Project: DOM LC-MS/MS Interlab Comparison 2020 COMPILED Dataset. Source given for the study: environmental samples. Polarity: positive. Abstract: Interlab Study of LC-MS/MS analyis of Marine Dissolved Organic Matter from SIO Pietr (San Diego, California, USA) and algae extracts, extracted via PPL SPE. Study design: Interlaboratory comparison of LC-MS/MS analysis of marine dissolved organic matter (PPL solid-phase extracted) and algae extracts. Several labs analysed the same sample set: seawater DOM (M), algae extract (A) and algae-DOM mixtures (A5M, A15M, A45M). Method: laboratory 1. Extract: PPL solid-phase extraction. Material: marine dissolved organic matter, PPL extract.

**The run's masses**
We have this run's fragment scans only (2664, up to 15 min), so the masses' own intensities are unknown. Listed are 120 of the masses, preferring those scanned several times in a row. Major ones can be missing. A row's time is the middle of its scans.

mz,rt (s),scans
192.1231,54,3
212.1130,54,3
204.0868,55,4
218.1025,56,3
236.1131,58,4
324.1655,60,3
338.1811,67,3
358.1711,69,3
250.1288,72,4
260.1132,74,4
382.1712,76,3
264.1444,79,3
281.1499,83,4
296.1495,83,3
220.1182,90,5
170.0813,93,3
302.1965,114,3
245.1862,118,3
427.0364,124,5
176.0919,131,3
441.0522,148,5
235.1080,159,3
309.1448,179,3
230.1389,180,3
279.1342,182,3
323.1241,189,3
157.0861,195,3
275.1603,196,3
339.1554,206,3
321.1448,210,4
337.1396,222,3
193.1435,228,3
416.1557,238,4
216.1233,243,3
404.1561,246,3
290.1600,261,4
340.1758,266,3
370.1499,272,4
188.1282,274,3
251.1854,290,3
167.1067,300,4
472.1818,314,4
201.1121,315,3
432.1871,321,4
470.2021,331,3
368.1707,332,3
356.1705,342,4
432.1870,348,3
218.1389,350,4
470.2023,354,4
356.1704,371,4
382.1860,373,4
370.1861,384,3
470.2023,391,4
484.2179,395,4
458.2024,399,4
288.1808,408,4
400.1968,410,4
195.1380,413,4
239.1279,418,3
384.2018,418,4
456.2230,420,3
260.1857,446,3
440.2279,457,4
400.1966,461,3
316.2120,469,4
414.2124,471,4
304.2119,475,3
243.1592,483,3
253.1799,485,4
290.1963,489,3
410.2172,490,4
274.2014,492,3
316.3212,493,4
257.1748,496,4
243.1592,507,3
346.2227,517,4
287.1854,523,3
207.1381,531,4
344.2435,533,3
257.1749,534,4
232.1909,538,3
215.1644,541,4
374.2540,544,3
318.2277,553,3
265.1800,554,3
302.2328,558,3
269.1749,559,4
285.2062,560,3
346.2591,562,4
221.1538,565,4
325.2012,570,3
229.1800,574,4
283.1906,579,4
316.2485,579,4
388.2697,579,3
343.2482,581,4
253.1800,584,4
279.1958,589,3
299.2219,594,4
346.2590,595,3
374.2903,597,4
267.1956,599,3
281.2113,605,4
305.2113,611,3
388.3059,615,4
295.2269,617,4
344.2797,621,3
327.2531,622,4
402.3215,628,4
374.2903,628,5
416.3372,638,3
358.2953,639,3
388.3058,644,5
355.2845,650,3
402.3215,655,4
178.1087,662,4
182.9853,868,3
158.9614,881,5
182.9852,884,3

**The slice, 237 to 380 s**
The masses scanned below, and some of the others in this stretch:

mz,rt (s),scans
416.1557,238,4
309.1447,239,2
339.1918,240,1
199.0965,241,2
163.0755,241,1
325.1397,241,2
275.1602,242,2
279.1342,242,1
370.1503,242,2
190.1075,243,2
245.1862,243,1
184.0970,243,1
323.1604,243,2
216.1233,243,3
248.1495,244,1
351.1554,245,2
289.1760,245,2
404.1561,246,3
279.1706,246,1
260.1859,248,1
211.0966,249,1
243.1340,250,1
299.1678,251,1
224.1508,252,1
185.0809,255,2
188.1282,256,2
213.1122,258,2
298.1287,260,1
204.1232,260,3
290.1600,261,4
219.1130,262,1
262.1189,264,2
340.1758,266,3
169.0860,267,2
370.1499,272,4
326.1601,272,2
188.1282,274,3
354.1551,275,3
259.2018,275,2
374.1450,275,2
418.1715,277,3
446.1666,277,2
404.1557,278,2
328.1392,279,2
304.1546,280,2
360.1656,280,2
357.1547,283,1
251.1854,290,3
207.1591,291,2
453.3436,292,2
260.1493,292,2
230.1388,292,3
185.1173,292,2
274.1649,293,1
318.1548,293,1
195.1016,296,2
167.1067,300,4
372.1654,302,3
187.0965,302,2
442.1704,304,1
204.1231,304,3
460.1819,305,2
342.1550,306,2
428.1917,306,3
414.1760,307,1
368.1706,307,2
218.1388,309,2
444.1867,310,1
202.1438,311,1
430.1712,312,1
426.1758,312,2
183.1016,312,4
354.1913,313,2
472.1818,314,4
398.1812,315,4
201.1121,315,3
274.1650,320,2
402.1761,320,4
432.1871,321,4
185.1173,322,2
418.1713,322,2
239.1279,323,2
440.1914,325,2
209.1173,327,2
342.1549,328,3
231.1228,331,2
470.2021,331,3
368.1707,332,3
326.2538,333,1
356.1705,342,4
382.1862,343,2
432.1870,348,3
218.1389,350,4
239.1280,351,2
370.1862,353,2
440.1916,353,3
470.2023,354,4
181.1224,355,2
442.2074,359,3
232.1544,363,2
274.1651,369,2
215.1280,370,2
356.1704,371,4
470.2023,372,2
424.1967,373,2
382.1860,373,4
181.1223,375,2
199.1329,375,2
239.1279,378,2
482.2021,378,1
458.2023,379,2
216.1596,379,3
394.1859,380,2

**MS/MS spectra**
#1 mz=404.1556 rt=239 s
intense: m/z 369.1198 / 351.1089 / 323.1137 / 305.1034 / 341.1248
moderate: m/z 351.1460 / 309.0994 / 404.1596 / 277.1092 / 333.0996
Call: C17H26NO10+; most likely C17H22O10 as [M+NH4]+. No structure assigned.
Annotated peaks:
  404.1596 = C17H26NO10+ (precursor)
  351.1089 = C17H19O8+ (2 H2O + NH3 lost)
  323.1137 = C16H19O7+

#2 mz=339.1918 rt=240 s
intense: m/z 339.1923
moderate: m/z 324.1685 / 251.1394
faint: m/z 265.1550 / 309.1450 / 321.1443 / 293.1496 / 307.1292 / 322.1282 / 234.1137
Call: Tentative composition C17H27N2O5+.
Annotated peaks:
  339.1923 = C17H27N2O5+ (precursor)
  324.1685 = C16H24N2O5+•
  309.1450 = C15H21N2O5+ (C2H6 lost)
  293.1496 = C15H21N2O4+ (C2H6O lost)
  265.1550 = C14H21N2O3+ (C3H6O2 lost)
  251.1394 = C13H19N2O3+ (C4H8O2 lost)
  234.1137 = C13H16NO3+

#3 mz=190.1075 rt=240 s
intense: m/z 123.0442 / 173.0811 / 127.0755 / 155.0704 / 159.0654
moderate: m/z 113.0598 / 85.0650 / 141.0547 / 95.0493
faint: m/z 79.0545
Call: C8H16NO4+; most likely C8H12O4 as [M+NH4]+. No structure assigned.
Possible structures for C8H12O4 [M+NH4]+ (probability):
  0.13 methyl 5,5-dimethyl-2-oxooxolane-3-carboxylate, COC(=O)C1CC(C)(C)OC1=O
  0.03 methyl (2R,3R)-2,3-dimethyl-5-oxooxolane-2-carboxylate, COC(=O)C1(C)OC(=O)CC1C
  0.84 other
Annotated peaks:
  173.0811 = C8H13O4+ (NH3 lost)
  159.0654 = C7H11O4+ (CH5N lost)
  155.0704 = C8H11O3+ (H2O + NH3 lost)
  141.0547 = C7H9O3+
  127.0755 = C7H11O2+ (CH5NO2 lost)
  123.0442 = C7H7O2+
  113.0598 = C6H9O2+ (C2H7NO2 lost)
  95.0493 = C6H7O+
  85.0650 = C5H9O+
  79.0545 = C6H7+

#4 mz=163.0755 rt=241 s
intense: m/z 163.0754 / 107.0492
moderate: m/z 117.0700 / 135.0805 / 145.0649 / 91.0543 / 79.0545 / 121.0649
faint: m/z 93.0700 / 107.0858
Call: Composition C10H11O2+; not identified further.
Annotated peaks:
  163.0754 = C10H11O2+ (precursor)
  145.0649 = C10H9O+ (H2O lost)
  135.0805 = C9H11O+ (CO lost)
  121.0649 = C8H9O+ (C2H2O lost)
  117.0700 = C9H9+ (CH2O2 lost)
  107.0858 = C8H11+ (C2O2 lost)
  107.0492 = C7H7O+ (C3H4O lost)
  93.0700 = C7H9+ (C3H2O2 lost)
  91.0543 = C7H7+ (C3H4O2 lost)
  79.0545 = C6H7+ (C4H4O2 lost)

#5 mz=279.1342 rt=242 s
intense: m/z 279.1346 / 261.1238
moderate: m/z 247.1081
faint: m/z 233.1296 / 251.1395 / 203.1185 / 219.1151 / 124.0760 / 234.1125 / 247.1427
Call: Composition C14H19N2O4+; not identified further.
Annotated peaks:
  279.1346 = C14H19N2O4+ (precursor)
  261.1238 = C14H17N2O3+ (H2O lost)
  251.1395 = C13H19N2O3+ (CO lost)
  247.1081 = C13H15N2O3+ (CH4O lost)
  234.1125 = C13H16NO3+ (CH3NO lost)
  233.1296 = C13H17N2O2+ (CH2O2 lost)
  203.1185 = C12H15N2O+ (C2H4O3 lost)
  124.0760 = C7H10NO+

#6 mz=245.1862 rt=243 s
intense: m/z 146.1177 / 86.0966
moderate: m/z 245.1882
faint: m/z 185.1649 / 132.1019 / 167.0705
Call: C12H25N2O3+; most likely C12H24N2O3 as [M+H]+. No structure assigned. Likely class: Carboxylic acids and derivatives.
Possible structures for C12H24N2O3 [M+H]+ (probability):
  0.12 COC(=O)C(CC(C)C)NC(=O)C(N)C(C)C
  0.88 other
Annotated peaks:
  245.1882 = C12H25N2O3+ (precursor)
  185.1649 = C10H21N2O+ (C2H4O2 lost)
  146.1177 = C7H16NO2+ (C5H9NO lost)
  132.1019 = C6H14NO2+
  86.0966 = C5H12N+

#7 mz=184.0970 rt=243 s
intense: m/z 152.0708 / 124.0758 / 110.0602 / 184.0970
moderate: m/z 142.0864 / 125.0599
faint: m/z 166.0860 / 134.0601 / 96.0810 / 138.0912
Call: Composition C9H14NO3+; not identified further.
Annotated peaks:
  184.0970 = C9H14NO3+ (precursor)
  166.0860 = C9H12NO2+ (H2O lost)
  152.0708 = C8H10NO2+ (CH4O lost)
  142.0864 = C7H12NO2+ (C2H2O lost)
  138.0912 = C8H12NO+ (CH2O2 lost)
  134.0601 = C8H8NO+
  125.0599 = C7H9O2+ (C2H5NO lost)
  124.0758 = C7H10NO+ (C2H4O2 lost)
  110.0602 = C6H8NO+ (C3H6O2 lost)
  96.0810 = C6H10N+ (C3H4O3 lost)

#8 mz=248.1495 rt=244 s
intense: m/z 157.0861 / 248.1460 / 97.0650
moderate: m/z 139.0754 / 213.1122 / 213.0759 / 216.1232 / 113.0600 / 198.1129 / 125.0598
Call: Tentative composition C11H22NO5+.
Annotated peaks:
  216.1232 = C10H18NO4+ (CH4O lost)
  213.1122 = C11H17O4+ (H2O + NH3 lost)
  198.1129 = C10H16NO3+
  157.0861 = C8H13O3+ (C3H9NO2 lost)
  139.0754 = C8H11O2+
  125.0598 = C7H9O2+
  113.0600 = C6H9O2+
  97.0650 = C6H9O+

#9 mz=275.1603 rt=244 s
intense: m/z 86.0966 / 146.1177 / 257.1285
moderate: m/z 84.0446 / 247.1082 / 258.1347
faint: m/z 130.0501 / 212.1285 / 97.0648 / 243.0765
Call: C12H23N2O5+; most likely C12H22N2O5 as [M+H]+. No structure assigned. Likely class: Carboxylic acids and derivatives.
Possible structures for C12H22N2O5 [M+H]+ (probability):
  0.23 COC(=O)C(CC(C)C)NC(=O)CCC(N)C(=O)O (in silico)
  0.77 other
Annotated peaks:
  212.1285 = C11H18NO3+ (CH5NO2 lost)
  146.1177 = C7H16NO2+
  130.0501 = C5H8NO3+
  97.0648 = C6H9O+
  86.0966 = C5H12N+
  84.0446 = C4H6NO+

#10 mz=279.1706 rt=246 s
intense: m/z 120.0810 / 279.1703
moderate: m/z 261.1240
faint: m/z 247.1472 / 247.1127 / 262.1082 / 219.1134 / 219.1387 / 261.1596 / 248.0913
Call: C15H23N2O3+; most likely C15H22N2O3 as [M+H]+. No structure assigned. Likely class: Carboxylic acids and derivatives.
Annotated peaks:
  279.1703 = C15H23N2O3+ (precursor)
  261.1596 = C15H21N2O2+ (H2O lost)
  219.1387 = C14H19O2+ (CH4N2O lost)
  219.1134 = C12H15N2O2+ (C3H8O lost)
  120.0810 = C8H10N+

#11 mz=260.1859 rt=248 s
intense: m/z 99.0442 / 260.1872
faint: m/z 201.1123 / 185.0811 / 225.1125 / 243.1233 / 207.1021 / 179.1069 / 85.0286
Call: Composition C13H26NO4+; not identified further.
Possible structures for C13H26NO4 [M]+ (probability):
  0.08 [4-carboxy-3-(3-methylbutanoyloxy)butyl]-trimethylazanium, CC(C)CC(=O)OC(CC[N+](C)(C)C)CC(=O)O
  0.05 (4-carboxy-3-pentanoyloxybutyl)-trimethylazanium, CCCCC(=O)OC(CC[N+](C)(C)C)CC(=O)O
  0.87 other
Annotated peaks:
  260.1872 = C13H26NO4+ (precursor)
  201.1123 = C10H17O4+ (C3H9N lost)
  179.1069 = C11H15O2+
  99.0442 = C5H7O2+

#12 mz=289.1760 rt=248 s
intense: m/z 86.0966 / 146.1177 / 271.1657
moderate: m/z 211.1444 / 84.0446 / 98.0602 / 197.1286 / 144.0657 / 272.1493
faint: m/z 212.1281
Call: C13H25N2O5+; most likely C13H24N2O5 as [M+H]+. No structure assigned. Likely class: Carboxylic acids and derivatives.
Annotated peaks:
  272.1493 = C13H22NO5+ (NH3 lost)
  271.1657 = C13H23N2O4+ (H2O lost)
  212.1281 = C11H18NO3+ (C2H7NO2 lost)
  211.1444 = C11H19N2O2+ (C2H6O3 lost)
  197.1286 = C10H17N2O2+ (C3H8O3 lost)
  146.1177 = C7H16NO2+
  144.0657 = C6H10NO3+
  98.0602 = C5H8NO+
  86.0966 = C5H12N+
  84.0446 = C4H6NO+

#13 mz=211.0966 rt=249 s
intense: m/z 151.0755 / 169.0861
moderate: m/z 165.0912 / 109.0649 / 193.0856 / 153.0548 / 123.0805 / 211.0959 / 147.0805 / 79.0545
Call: Composition C11H15O4+; not identified further.
Annotated peaks:
  211.0959 = C11H15O4+ (precursor)
  193.0856 = C11H13O3+ (H2O lost)
  169.0861 = C9H13O3+ (C2H2O lost)
  165.0912 = C10H13O2+ (CH2O2 lost)
  153.0548 = C8H9O3+ (C3H6O lost)
  151.0755 = C9H11O2+ (C2H4O2 lost)
  147.0805 = C10H11O+ (CH2O2 + H2O lost)
  123.0805 = C8H11O+ (C3H4O3 lost)
  109.0649 = C7H9O+
  79.0545 = C6H7+

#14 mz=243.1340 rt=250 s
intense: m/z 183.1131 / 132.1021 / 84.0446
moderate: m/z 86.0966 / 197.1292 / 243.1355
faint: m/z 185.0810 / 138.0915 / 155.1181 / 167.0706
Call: Composition C11H19N2O4+; not identified further. Likely class: Carboxylic acids and derivatives.
Annotated peaks:
  243.1355 = C11H19N2O4+ (precursor)
  197.1292 = C10H17N2O2+ (CH2O2 lost)
  185.0810 = C9H13O4+ (C2H6N2 lost)
  183.1131 = C9H15N2O2+ (C2H4O2 lost)
  167.0706 = C9H11O3+ (C2H8N2O lost)
  155.1181 = C8H15N2O+ (C3H4O3 lost)
  138.0915 = C8H12NO+
  132.1021 = C6H14NO2+
  86.0966 = C5H12N+
  84.0446 = C4H6NO+

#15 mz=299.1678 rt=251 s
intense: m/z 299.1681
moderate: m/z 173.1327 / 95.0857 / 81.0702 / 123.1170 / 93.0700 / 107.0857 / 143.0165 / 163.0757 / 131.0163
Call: Tentative composition C16H27O3S+.
Annotated peaks:
  299.1681 = C16H27O3S+ (precursor)
  173.1327 = C13H17+
  163.0757 = C10H11O2+
  143.0165 = C6H7O2S+
  131.0163 = C5H7O2S+
  123.1170 = C9H15+
  107.0857 = C8H11+
  95.0857 = C7H11+
  93.0700 = C7H9+
  81.0702 = C6H9+

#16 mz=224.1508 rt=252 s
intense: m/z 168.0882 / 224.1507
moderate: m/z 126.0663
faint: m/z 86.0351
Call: C10H18N5O+; most likely C10H17N5O as [M+H]+. No structure assigned. Likely class: Triazines.
Possible structures for C10H17N5O [M+H]+ (probability):
  0.49 CC(C)(C)Nc1nc(NC2CC2)nc(=O)[nH]1
  0.04 C=CCOc1nc(N)nc(NC(C)(C)C)n1 (in silico)
  0.47 other
Annotated peaks:
  224.1507 = C10H18N5O+ (precursor)
  168.0882 = C6H10N5O+ (C4H8 lost)
  126.0663 = C5H8N3O+ (C5H10N2 lost)

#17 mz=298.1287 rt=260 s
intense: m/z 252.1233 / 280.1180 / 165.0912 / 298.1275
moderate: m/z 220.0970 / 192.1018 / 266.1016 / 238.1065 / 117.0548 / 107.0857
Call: C14H20NO6+; most likely C14H19NO6 as [M+H]+. No structure assigned.
Annotated peaks:
  298.1275 = C14H20NO6+ (precursor)
  280.1180 = C14H18NO5+ (H2O lost)
  252.1233 = C13H18NO4+ (CH2O2 lost)
  220.0970 = C12H14NO3+ (C2H6O3 lost)
  192.1018 = C11H14NO2+
  165.0912 = C10H13O2+
  117.0548 = C5H9O3+
  107.0857 = C8H11+

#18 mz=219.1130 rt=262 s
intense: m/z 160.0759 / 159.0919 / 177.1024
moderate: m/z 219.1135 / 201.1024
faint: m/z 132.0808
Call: C12H15N2O2+; most likely C12H14N2O2 as [M+H]+. No structure assigned. Likely class: Indoles and derivatives.
Possible structures for C12H14N2O2 [M+H]+ (probability):
  0.11 N-Acetylserotonin, CC(=O)NCCc1c[nH]c2ccc(O)cc12
  0.03 3a-acetoxyl-1,2,3,3a,8,8a-hexahydropyrrolo-[2,3-b]indol, CC(=O)OC12CCNC1Nc1ccccc12
  0.86 other
Annotated peaks:
  219.1135 = C12H15N2O2+ (precursor)
  201.1024 = C12H13N2O+ (H2O lost)
  177.1024 = C10H13N2O+ (C2H2O lost)
  160.0759 = C10H10NO+ (C2H5NO lost)
  159.0919 = C10H11N2+ (C2H4O2 lost)
  132.0808 = C9H10N+ (C3H5NO2 lost)

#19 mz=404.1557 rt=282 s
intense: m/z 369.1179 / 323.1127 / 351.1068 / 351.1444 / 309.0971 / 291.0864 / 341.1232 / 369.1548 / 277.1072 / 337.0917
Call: C17H26NO10+; most likely C17H22O10 as [M+NH4]+. No structure assigned.
Annotated peaks:
  369.1179 = C17H21O9+ (H2O + NH3 lost)
  341.1232 = C16H21O8+ (CH5NO2 lost)
  337.0917 = C16H17O8+
  323.1127 = C16H19O7+
  309.0971 = C15H17O7+
  291.0864 = C15H15O6+
  277.1072 = C15H17O5+

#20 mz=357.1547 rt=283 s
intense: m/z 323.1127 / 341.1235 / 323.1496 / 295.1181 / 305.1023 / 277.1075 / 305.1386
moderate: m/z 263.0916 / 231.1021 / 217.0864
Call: Formula only (level 4): ion C17H25O8+; adduct uncertain.
Annotated peaks:
  341.1235 = C16H21O8+ (CH4 lost)
  323.1127 = C16H19O7+
  305.1023 = C16H17O6+
  295.1181 = C15H19O6+ (C2H6O2 lost)
  277.1075 = C15H17O5+
  263.0916 = C14H15O5+
  231.1021 = C14H15O3+

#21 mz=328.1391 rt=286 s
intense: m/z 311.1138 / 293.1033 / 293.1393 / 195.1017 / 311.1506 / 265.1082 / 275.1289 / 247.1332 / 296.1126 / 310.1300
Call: Composition C15H22NO7+; not identified further.
Annotated peaks:
  311.1138 = C15H19O7+ (NH3 lost)
  296.1126 = C14H18NO6+ (CH4O lost)
  293.1033 = C15H17O6+ (H2O + NH3 lost)
  265.1082 = C14H17O5+ (CH5NO2 lost)
  195.1017 = C11H15O3+

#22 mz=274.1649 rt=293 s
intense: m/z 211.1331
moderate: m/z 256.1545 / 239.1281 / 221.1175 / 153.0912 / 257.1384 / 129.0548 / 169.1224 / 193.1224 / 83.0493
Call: Tentative composition C13H24NO5+. This spectrum alone may not be enough to confirm it.
Annotated peaks:
  257.1384 = C13H21O5+ (NH3 lost)
  256.1545 = C13H22NO4+ (H2O lost)
  239.1281 = C13H19O4+ (H2O + NH3 lost)
  221.1175 = C13H17O3+ (2 H2O + NH3 lost)
  211.1331 = C12H19O3+ (CH5NO2 lost)
  193.1224 = C12H17O2+
  169.1224 = C10H17O2+
  153.0912 = C9H13O2+
  129.0548 = C6H9O3+
  83.0493 = C5H7O+

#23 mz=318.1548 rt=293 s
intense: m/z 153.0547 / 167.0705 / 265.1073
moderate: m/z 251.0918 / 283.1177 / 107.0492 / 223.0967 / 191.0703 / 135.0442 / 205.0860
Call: Composition C14H24NO7+; not identified further. May be an in-source fragment.
Annotated peaks:
  283.1177 = C14H19O6+ (H2O + NH3 lost)
  265.1073 = C14H17O5+ (2 H2O + NH3 lost)
  251.0918 = C13H15O5+
  223.0967 = C12H15O4+
  205.0860 = C12H13O3+
  191.0703 = C11H11O3+
  167.0705 = C9H11O3+
  153.0547 = C8H9O3+
  135.0442 = C8H7O2+
  107.0492 = C7H7O+

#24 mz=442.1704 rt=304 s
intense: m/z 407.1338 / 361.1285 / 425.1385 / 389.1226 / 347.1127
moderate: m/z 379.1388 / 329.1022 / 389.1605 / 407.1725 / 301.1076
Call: C20H28NO10+; most likely C20H24O10 as [M+NH4]+. No structure assigned.
Annotated peaks:
  407.1338 = C20H23O9+ (H2O + NH3 lost)
  389.1226 = C20H21O8+ (2 H2O + NH3 lost)
  379.1388 = C19H23O8+ (CH5NO2 lost)
  361.1285 = C19H21O7+
  347.1127 = C18H19O7+
  329.1022 = C18H17O6+
  301.1076 = C17H17O5+

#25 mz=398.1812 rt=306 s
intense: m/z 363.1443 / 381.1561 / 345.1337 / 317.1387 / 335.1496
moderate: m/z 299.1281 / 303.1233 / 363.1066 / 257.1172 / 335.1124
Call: C19H28NO8+; most likely C19H24O8 as [M+NH4]+. No structure assigned.
Annotated peaks:
  363.1443 = C19H23O7+ (H2O + NH3 lost)
  345.1337 = C19H21O6+ (2 H2O + NH3 lost)
  335.1496 = C18H23O6+ (CH5NO2 lost)
  335.1124 = C17H19O7+
  317.1387 = C18H21O5+
  303.1233 = C17H19O5+
  299.1281 = C18H19O4+
  257.1172 = C16H17O3+

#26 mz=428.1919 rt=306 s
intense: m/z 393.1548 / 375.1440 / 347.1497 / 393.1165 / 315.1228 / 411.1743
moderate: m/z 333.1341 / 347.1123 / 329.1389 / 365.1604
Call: Composition C20H30NO9+; not identified further.
Annotated peaks:
  393.1548 = C20H25O8+ (H2O + NH3 lost)
  375.1440 = C20H23O7+ (2 H2O + NH3 lost)
  365.1604 = C19H25O7+ (CH5NO2 lost)
  347.1497 = C19H23O6+
  347.1123 = C18H19O7+
  333.1341 = C18H21O6+
  329.1389 = C19H21O5+
  315.1228 = C18H19O5+

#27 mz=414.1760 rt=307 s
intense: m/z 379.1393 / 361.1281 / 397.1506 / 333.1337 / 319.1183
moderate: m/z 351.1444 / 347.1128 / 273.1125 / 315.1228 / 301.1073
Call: C19H28NO9+; most likely C19H24O9 as [M+NH4]+. No structure assigned.
Annotated peaks:
  397.1506 = C19H25O9+ (NH3 lost)
  379.1393 = C19H23O8+ (H2O + NH3 lost)
  361.1281 = C19H21O7+ (2 H2O + NH3 lost)
  351.1444 = C18H23O7+ (CH5NO2 lost)
  347.1128 = C18H19O7+
  333.1337 = C18H21O6+
  319.1183 = C17H19O6+
  315.1228 = C18H19O5+
  301.1073 = C17H17O5+
  273.1125 = C16H17O4+

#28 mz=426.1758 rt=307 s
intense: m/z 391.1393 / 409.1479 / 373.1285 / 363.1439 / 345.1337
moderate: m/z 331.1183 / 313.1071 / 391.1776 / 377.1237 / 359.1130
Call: C20H28NO9+; most likely C20H24O9 as [M+NH4]+. No structure assigned.
Annotated peaks:
  391.1393 = C20H23O8+ (H2O + NH3 lost)
  377.1237 = C19H21O8+
  373.1285 = C20H21O7+ (2 H2O + NH3 lost)
  363.1439 = C19H23O7+ (CH5NO2 lost)
  359.1130 = C19H19O7+
  345.1337 = C19H21O6+
  331.1183 = C18H19O6+
  313.1071 = C18H17O5+

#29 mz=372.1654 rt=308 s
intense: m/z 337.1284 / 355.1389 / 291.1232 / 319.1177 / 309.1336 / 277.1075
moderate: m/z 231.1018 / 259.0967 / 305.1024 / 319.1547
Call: C17H26NO8+; most likely C17H22O8 as [M+NH4]+. No structure assigned.
Annotated peaks:
  355.1389 = C17H23O8+ (NH3 lost)
  337.1284 = C17H21O7+ (H2O + NH3 lost)
  319.1177 = C17H19O6+ (2 H2O + NH3 lost)
  309.1336 = C16H21O6+ (CH5NO2 lost)
  305.1024 = C16H17O6+
  291.1232 = C16H19O5+
  277.1075 = C15H17O5+
  259.0967 = C15H15O4+
  231.1018 = C14H15O3+

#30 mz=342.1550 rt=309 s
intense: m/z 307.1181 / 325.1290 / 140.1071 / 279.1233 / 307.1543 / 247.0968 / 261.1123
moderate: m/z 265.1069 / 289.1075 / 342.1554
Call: Composition C16H24NO7+; not identified further.
Annotated peaks:
  342.1554 = C16H24NO7+ (precursor)
  325.1290 = C16H21O7+ (NH3 lost)
  307.1181 = C16H19O6+ (H2O + NH3 lost)
  289.1075 = C16H17O5+ (2 H2O + NH3 lost)
  279.1233 = C15H19O5+ (CH5NO2 lost)
  265.1069 = C14H17O5+ (C2H7NO2 lost)
  261.1123 = C15H17O4+
  247.0968 = C14H15O4+

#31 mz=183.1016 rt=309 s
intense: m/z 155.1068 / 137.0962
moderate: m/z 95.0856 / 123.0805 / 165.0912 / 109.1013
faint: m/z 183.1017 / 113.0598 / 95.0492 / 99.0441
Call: Composition C10H15O3+; not identified further.
Annotated peaks:
  183.1017 = C10H15O3+ (precursor)
  165.0912 = C10H13O2+ (H2O lost)
  155.1068 = C9H15O2+ (CO lost)
  137.0962 = C9H13O+ (CH2O2 lost)
  123.0805 = C8H11O+ (C2H4O2 lost)
  113.0598 = C6H9O2+ (C4H6O lost)
  109.1013 = C8H13+ (C2H2O3 lost)
  99.0441 = C5H7O2+ (C5H8O lost)
  95.0856 = C7H11+ (C3H4O3 lost)
  95.0492 = C6H7O+ (C4H8O2 lost)

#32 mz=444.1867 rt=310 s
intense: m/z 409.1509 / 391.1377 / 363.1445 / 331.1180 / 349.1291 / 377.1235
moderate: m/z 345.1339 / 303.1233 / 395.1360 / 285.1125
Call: C20H30NO10+; most likely C20H26O10 as [M+NH4]+. No structure assigned.
Annotated peaks:
  409.1509 = C20H25O9+ (H2O + NH3 lost)
  377.1235 = C19H21O8+
  363.1445 = C19H23O7+
  349.1291 = C18H21O7+
  345.1339 = C19H21O6+
  331.1180 = C18H19O6+
  303.1233 = C17H19O5+
  285.1125 = C17H17O4+

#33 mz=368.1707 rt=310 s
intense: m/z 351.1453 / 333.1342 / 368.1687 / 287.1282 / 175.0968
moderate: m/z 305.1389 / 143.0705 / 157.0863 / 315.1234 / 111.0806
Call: C18H26NO7+; most likely C18H22O7 as [M+NH4]+. No structure assigned.
Annotated peaks:
  368.1687 = C18H26NO7+ (precursor)
  351.1453 = C18H23O7+ (NH3 lost)
  333.1342 = C18H21O6+ (H2O + NH3 lost)
  315.1234 = C18H19O5+ (2 H2O + NH3 lost)
  305.1389 = C17H21O5+ (CH5NO2 lost)
  287.1282 = C17H19O4+
  175.0968 = C8H15O4+
  157.0863 = C8H13O3+
  143.0705 = C7H11O3+
  111.0806 = C7H11O+

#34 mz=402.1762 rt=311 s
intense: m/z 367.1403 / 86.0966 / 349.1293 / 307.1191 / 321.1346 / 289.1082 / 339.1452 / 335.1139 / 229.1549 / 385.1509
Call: Composition C18H28NO9+; not identified further.
Annotated peaks:
  385.1509 = C18H25O9+ (NH3 lost)
  367.1403 = C18H23O8+ (H2O + NH3 lost)
  349.1293 = C18H21O7+ (2 H2O + NH3 lost)
  339.1452 = C17H23O7+ (CH5NO2 lost)
  335.1139 = C17H19O7+
  321.1346 = C17H21O6+
  289.1082 = C16H17O5+

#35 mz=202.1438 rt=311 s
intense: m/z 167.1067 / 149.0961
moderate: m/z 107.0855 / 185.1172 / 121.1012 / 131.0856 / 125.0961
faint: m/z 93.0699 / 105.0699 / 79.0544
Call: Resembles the [M+NH4]+ spectrum of a known compound (CC(C)(O)C1CC=C(CCO)C(O)C1, m/z 218.1751); the precursor differs by -CH4. (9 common, 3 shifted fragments) Ion C10H20NO3+, neutral C10H16O3. The scaffold is a hypothesis.
Annotated peaks:
  167.1067 = C10H15O2+ (H2O + NH3 lost)
  149.0961 = C10H13O+ (2 H2O + NH3 lost)
  131.0856 = C10H11+
  125.0961 = C8H13O+ (C2H7NO2 lost)
  121.1012 = C9H13+
  107.0855 = C8H11+
  105.0699 = C8H9+
  93.0699 = C7H9+
  79.0544 = C6H7+

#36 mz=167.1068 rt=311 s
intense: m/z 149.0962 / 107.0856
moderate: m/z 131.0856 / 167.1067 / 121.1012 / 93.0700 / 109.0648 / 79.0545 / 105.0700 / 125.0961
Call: Composition C10H15O2+; not identified further. May be an in-source fragment.
Annotated peaks:
  167.1067 = C10H15O2+ (precursor)
  149.0962 = C10H13O+ (H2O lost)
  131.0856 = C10H11+ (2 H2O lost)
  125.0961 = C8H13O+ (C2H2O lost)
  121.1012 = C9H13+ (CH2O2 lost)
  109.0648 = C7H9O+ (C3H6O lost)
  107.0856 = C8H11+ (C2H4O2 lost)
  105.0700 = C8H9+ (C2H6O2 lost)
  93.0700 = C7H9+ (C3H6O2 lost)
  79.0545 = C6H7+ (C4H8O2 lost)

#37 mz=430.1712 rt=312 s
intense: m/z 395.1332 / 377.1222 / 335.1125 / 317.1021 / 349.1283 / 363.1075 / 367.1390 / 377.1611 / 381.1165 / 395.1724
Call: C19H28NO10+; most likely C19H24O10 as [M+NH4]+. No structure assigned.
Annotated peaks:
  395.1332 = C19H23O9+ (H2O + NH3 lost)
  367.1390 = C18H23O8+ (CH5NO2 lost)
  363.1075 = C18H19O8+
  349.1283 = C18H21O7+
  335.1125 = C17H19O7+
  317.1021 = C17H17O6+

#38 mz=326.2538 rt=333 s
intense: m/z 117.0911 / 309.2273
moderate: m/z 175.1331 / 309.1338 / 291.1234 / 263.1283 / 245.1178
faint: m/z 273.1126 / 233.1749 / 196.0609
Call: C15H36NO6+; most likely C15H32O6 as [M+NH4]+. No structure assigned. Likely class: Organooxygen compounds.
Annotated peaks:
  309.2273 = C15H33O6+ (NH3 lost)
  233.1749 = C12H25O4+
  175.1331 = C9H19O3+
  117.0911 = C6H13O2+

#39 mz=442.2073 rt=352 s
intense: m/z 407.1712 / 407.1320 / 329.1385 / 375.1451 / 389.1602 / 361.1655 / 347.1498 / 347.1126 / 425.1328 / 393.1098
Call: C21H32NO9+; most likely C21H28O9 as [M+NH4]+. No structure assigned.
Annotated peaks:
  407.1712 = C21H27O8+ (H2O + NH3 lost)
  389.1602 = C21H25O7+ (2 H2O + NH3 lost)
  375.1451 = C20H23O7+
  361.1655 = C20H25O6+
  347.1498 = C19H23O6+
  347.1126 = C18H19O7+
  329.1385 = C19H21O5+

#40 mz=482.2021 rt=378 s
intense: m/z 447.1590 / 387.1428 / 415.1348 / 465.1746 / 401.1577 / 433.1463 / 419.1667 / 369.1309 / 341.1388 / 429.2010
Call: Composition C23H32NO10+; not identified further.

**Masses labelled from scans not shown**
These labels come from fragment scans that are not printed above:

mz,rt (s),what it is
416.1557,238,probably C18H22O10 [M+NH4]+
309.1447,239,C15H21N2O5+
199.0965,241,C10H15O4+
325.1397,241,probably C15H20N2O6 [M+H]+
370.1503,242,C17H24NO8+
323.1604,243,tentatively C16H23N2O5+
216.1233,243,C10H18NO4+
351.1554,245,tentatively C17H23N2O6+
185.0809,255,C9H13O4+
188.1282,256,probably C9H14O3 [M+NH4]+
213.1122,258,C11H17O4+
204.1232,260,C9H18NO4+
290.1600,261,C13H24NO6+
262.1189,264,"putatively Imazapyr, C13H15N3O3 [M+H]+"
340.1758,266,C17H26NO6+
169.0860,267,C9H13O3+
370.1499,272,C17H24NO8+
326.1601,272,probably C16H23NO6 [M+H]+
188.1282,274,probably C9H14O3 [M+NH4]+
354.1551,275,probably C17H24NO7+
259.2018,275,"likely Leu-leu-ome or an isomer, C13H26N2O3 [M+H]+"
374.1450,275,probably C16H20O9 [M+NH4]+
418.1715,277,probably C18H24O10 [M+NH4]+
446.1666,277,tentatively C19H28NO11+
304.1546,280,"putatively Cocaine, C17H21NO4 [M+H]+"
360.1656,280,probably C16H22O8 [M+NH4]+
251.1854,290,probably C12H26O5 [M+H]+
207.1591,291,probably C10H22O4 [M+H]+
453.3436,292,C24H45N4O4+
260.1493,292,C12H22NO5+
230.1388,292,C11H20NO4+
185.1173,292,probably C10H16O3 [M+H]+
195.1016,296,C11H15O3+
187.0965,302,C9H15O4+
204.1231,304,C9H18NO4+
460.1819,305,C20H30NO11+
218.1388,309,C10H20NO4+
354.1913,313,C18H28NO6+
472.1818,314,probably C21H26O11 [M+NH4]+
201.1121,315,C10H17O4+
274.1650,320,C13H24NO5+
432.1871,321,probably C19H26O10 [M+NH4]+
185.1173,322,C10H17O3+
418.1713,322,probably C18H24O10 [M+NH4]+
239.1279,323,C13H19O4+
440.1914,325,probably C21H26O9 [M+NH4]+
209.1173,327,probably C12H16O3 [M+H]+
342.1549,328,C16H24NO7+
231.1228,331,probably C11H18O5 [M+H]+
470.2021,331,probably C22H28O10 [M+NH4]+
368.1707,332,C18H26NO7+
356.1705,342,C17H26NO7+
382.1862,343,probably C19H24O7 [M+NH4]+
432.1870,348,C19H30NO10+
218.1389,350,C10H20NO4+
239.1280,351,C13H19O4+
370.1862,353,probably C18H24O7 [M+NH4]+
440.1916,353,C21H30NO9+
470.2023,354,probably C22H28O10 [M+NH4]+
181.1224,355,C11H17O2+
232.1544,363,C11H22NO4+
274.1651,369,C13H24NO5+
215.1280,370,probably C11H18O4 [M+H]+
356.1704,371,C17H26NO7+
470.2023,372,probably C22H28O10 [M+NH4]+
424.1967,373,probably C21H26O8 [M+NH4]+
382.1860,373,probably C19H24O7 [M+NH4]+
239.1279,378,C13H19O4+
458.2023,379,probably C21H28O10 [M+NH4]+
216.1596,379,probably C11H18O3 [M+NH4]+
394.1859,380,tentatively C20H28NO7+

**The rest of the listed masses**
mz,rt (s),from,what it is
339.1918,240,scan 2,tentatively C17H27N2O5+
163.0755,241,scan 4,C10H11O2+
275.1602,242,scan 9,probably C12H22N2O5 [M+H]+
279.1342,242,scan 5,C14H19N2O4+
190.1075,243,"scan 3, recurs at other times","probably C8H12O4 [M+NH4]+ (perhaps background, or a peak's tail)"
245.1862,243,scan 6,probably C12H24N2O3 [M+H]+
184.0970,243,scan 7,C9H14NO3+
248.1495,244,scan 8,tentatively C11H22NO5+
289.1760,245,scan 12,probably C13H24N2O5 [M+H]+
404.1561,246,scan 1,probably C17H22O10 [M+NH4]+
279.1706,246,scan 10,probably C15H22N2O3 [M+H]+
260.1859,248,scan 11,C13H26NO4+
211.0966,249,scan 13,C11H15O4+
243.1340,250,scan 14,C11H19N2O4+
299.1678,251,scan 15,tentatively C16H27O3S+
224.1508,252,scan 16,probably C10H17N5O [M+H]+
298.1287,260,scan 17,probably C14H19NO6 [M+H]+
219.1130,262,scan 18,probably C12H14N2O2 [M+H]+
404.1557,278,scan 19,probably C17H22O10 [M+NH4]+
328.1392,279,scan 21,C15H22NO7+
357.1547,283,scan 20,C17H25O8+
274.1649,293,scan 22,tentatively C13H24NO5+
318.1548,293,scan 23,C14H24NO7+
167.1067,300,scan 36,C10H15O2+
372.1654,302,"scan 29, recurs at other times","probably C17H22O8 [M+NH4]+ (perhaps background, or a peak's tail)"
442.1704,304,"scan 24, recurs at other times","probably C20H24O10 [M+NH4]+ (perhaps background, or a peak's tail)"
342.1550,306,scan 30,C16H24NO7+
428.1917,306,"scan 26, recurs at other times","C20H30NO9+ (perhaps background, or a peak's tail)"
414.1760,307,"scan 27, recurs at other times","probably C19H24O9 [M+NH4]+ (perhaps background, or a peak's tail)"
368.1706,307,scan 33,probably C18H22O7 [M+NH4]+
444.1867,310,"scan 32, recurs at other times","probably C20H26O10 [M+NH4]+ (perhaps background, or a peak's tail)"
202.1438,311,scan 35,probably C10H16O3 [M+NH4]+
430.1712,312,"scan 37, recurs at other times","probably C19H24O10 [M+NH4]+ (perhaps background, or a peak's tail)"
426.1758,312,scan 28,probably C20H24O9 [M+NH4]+
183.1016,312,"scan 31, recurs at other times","C10H15O3+ (perhaps background, or a peak's tail)"
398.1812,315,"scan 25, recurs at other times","probably C19H24O8 [M+NH4]+ (perhaps background, or a peak's tail)"
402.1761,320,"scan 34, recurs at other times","C18H28NO9+ (perhaps background, or a peak's tail)"
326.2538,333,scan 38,probably C15H32O6 [M+NH4]+
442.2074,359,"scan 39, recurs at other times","probably C21H28O9 [M+NH4]+ (perhaps background, or a peak's tail)"
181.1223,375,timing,probably [M+H-H2O]+ of the molecule that gives 216.1596 (C11H18O3)
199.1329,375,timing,probably [M+H]+ of the molecule that gives 216.1596 (C11H18O3)
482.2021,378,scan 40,probably C23H32NO10+

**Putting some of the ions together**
- At 379 s, 3 masses probably come from one molecule, C11H18O3: 216.1596 [M+NH4]+, 199.1329 [M+H]+ and 181.1223 [M+H-H2O]+.